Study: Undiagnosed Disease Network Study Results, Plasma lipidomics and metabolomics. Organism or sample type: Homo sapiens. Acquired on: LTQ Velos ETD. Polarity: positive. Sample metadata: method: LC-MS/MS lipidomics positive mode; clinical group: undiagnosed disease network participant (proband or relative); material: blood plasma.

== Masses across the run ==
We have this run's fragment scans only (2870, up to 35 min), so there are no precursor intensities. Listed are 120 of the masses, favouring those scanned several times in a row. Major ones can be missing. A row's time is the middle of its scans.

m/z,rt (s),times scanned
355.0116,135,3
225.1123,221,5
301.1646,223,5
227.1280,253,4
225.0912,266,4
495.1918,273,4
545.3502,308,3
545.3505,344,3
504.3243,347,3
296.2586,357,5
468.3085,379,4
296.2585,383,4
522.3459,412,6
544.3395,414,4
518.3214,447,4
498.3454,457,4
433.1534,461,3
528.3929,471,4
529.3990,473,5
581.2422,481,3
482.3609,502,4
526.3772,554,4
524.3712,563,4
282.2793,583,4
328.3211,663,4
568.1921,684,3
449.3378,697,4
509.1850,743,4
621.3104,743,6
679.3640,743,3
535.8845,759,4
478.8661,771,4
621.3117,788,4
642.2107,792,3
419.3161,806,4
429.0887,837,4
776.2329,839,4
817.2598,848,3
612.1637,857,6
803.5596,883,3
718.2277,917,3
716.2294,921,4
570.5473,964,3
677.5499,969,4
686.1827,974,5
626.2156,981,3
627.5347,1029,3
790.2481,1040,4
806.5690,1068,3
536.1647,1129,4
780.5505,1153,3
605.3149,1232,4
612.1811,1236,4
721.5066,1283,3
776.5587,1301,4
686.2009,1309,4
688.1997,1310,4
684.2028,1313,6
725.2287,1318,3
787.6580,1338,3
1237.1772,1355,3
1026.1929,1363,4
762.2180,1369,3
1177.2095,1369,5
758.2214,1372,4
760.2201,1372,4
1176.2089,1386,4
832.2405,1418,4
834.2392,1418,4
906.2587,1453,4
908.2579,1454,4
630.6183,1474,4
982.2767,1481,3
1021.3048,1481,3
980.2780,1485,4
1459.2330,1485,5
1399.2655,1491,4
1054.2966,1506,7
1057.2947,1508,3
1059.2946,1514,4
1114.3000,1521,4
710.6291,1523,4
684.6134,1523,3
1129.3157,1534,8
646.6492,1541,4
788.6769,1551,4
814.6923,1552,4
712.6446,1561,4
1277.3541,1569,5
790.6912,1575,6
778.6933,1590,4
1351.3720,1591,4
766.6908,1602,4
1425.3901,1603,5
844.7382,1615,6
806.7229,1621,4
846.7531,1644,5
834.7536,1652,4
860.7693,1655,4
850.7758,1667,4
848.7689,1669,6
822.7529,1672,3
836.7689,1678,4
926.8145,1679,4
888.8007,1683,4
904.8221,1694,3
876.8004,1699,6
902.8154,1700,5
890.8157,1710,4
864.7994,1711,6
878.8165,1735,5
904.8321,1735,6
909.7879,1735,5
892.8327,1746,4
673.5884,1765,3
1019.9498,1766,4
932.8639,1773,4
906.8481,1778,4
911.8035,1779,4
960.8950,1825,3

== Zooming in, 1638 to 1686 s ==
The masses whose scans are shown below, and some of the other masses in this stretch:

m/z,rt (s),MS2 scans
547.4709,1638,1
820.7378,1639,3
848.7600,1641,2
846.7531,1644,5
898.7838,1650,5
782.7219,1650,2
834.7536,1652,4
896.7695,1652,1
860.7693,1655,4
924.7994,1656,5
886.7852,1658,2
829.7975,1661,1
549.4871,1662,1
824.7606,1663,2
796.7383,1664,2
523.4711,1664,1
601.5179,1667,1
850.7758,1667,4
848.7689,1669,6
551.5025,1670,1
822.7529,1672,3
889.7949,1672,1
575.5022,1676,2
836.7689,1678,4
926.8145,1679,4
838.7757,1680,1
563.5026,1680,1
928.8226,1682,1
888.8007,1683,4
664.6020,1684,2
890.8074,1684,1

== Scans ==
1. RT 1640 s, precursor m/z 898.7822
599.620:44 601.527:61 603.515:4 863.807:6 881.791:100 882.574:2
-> Ion formula probably C57H104NO6+. This scan alone may not settle the call.

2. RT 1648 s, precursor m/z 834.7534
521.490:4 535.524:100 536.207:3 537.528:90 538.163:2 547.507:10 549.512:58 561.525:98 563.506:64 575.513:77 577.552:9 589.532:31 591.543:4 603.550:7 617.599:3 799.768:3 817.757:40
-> Ion formula C52H100NO6+; adduct and structure open. Estimated probability 0.97. Class: Glycerolipids. This scan alone may not settle the call.
Peak formulas, by exact mass: 547.507 C36H67O3+; 561.525 C37H69O3+; 563.506 C36H67O4+

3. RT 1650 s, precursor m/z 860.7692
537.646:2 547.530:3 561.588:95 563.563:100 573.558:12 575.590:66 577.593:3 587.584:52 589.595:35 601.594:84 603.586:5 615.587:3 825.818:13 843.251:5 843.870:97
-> Ion formula probably C54H102NO6+. This scan alone may not settle the call.

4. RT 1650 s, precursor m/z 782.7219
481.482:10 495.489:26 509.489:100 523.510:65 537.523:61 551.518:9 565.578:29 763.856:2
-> Ion formula C48H96NO6+; adduct and structure open. Estimated probability 0.94.
Peak formulas, by exact mass: 523.510 C34H67O3+; 537.523 C35H69O3+

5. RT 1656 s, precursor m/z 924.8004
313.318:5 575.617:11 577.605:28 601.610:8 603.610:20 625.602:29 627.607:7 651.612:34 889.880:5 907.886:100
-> Ion formula probably C59H106NO6+. This scan alone may not settle the call.

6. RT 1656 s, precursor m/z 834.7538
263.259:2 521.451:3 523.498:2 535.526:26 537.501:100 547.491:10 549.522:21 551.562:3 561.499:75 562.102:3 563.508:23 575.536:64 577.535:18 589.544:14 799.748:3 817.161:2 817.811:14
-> Ion formula probably C52H100NO6+.

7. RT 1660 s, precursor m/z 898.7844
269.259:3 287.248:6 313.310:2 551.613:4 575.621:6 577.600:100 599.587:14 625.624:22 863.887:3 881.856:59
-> Ion formula probably C57H104NO6+.

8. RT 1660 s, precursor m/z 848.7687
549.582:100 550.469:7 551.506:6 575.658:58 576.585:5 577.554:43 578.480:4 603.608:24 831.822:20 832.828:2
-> Ion formula probably C53H102NO6+. Estimated probability 0.85.
Peak formulas, by exact mass: 577.554 C38H73O3+; 603.608 C41H79O2+

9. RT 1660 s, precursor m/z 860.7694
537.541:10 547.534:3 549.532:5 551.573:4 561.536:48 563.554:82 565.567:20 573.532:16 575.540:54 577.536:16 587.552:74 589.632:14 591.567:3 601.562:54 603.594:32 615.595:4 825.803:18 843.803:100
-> Ion formula probably C54H102NO6+.

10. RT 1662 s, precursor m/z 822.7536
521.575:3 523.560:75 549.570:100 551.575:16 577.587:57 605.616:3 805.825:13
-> Ion formula probably C51H100NO6+. This scan alone may not settle the call.

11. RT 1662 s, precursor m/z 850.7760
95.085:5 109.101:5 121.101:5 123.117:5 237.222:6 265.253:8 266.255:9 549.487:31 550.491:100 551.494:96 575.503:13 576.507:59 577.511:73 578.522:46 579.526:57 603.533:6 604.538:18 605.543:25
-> Ion formula C53H102NO6+; adduct and structure open. What was isolated is the M+2 isotope of that ion.

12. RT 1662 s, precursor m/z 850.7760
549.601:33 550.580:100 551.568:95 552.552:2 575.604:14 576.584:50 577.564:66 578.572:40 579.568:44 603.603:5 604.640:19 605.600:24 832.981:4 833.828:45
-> Ion formula probably C53H102NO6+. What was isolated is the M+2 isotope of that ion.

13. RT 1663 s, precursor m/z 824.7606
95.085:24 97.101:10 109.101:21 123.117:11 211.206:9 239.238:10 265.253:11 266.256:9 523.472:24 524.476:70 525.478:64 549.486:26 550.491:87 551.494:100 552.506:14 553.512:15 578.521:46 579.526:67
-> Ion formula probably C51H100NO6+. What was isolated is the M+2 isotope of that ion.

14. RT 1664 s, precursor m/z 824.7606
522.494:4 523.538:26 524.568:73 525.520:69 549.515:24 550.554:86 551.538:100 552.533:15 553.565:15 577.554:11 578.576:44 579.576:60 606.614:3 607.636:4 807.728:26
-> Ion formula probably C51H100NO6+. What was isolated is the M+2 isotope of that ion.

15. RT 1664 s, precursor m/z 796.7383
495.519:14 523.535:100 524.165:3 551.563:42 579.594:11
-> Ion formula C49H98NO6+; adduct and structure open. This scan alone may not settle the call.

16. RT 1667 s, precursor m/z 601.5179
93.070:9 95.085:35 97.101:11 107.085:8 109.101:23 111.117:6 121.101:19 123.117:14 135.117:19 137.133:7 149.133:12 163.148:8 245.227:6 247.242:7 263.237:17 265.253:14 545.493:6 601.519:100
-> Ion formula probably C39H69O4+. Estimated probability 0.85.
Peak formulas, by exact mass: 93.070 C7H9+; 95.085 C7H11+; 97.101 C7H13+; 107.085 C8H11+; 109.101 C8H13+; 111.117 C8H15+; 121.101 C9H13+; 123.117 C9H15+; 135.117 C10H15+; 137.133 C10H17+; 149.133 C11H17+; 163.148 C12H19+; 245.227 C18H29+; 247.242 C18H31+; 263.237 C18H31O+; 265.253 C18H33O+; 545.493 C36H65O3+; 601.519 C39H69O4+ (precursor)

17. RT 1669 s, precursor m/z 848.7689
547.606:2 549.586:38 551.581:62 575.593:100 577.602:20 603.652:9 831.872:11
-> Ion formula C53H102NO6+; adduct and structure open. This scan alone may not settle the call.

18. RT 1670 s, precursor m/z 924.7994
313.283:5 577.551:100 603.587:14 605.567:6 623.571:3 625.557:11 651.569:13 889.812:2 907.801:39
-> Ion formula C59H106NO6+; adduct and structure open. This scan alone may not settle the call.

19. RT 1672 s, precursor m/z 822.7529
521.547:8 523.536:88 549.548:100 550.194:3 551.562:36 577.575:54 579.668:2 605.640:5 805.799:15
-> Ion formula C51H100NO6+; adduct and structure open. This scan alone may not settle the call.

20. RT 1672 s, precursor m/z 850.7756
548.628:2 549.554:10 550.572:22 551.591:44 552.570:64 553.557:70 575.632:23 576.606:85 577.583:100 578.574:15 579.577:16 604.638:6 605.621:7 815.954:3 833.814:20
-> Ion formula probably C53H102NO6+. What was isolated is the M+2 isotope of that ion.

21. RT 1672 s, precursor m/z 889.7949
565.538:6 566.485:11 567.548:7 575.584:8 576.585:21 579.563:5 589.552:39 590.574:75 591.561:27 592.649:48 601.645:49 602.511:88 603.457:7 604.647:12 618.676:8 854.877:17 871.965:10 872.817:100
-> Ion formula probably C55H105N2O6+. Another ion of the same compound would help confirm this.

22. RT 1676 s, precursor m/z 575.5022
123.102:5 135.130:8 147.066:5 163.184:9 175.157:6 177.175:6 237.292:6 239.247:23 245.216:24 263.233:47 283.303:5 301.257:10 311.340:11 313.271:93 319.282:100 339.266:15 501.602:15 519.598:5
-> Ion formula probably C37H67O4+.

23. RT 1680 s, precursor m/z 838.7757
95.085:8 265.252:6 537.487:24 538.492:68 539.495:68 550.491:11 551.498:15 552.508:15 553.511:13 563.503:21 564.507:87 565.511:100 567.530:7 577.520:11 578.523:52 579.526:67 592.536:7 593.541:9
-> Ion formula probably C52H102NO6+. What was isolated is the M+2 isotope of that ion.

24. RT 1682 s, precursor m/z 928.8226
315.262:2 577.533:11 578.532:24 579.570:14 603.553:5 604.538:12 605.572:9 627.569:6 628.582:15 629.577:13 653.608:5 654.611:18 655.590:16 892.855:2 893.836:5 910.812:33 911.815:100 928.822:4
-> Ion formula C59H108NO6+; adduct and structure open. What was isolated is the M+2 isotope of that ion.

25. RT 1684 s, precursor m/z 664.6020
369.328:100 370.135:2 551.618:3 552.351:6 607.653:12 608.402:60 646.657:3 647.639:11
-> Ion formula probably C45H78NO2+. This scan alone may not settle the call. Much of the strong signal is not assigned to this ion.

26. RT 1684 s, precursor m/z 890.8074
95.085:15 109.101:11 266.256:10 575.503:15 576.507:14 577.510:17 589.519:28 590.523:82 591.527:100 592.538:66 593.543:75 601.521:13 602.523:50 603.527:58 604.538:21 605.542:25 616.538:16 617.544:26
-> Ion formula probably C56H106NO6+. What was isolated is the M+2 isotope of that ion.

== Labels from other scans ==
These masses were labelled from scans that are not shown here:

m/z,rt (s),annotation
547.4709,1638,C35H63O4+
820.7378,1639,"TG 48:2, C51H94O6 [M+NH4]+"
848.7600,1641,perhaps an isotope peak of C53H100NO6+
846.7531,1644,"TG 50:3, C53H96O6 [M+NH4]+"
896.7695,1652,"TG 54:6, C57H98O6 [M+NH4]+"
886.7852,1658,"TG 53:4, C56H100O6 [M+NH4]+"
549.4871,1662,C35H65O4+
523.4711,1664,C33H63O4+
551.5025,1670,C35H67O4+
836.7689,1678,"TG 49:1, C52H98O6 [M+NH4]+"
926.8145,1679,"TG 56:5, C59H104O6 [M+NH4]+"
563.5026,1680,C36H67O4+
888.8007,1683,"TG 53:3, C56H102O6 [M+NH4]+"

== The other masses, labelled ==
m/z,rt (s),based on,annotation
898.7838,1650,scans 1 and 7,tentatively C57H104NO6+
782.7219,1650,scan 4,C48H96NO6+
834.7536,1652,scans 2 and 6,probably C52H100NO6+
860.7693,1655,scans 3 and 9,tentatively C54H102NO6+
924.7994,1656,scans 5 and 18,tentatively C59H106NO6+
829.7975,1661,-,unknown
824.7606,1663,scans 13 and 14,perhaps an isotope peak of C51H100NO6+
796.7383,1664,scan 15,probably C49H98NO6+
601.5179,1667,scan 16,tentatively C39H69O4+
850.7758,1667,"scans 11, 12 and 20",perhaps an isotope peak of C53H102NO6+
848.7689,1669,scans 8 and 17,tentatively C53H102NO6+
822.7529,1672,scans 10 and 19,tentatively C51H100NO6+
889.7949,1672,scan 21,tentatively C55H105N2O6+
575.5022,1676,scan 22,tentatively C37H67O4+
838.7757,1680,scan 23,perhaps an isotope peak of C52H102NO6+
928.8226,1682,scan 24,perhaps an isotope peak of C59H108NO6+
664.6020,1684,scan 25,tentatively C45H78NO2+ (the spectrum may be mixed)
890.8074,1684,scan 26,perhaps an isotope peak of C56H106NO6+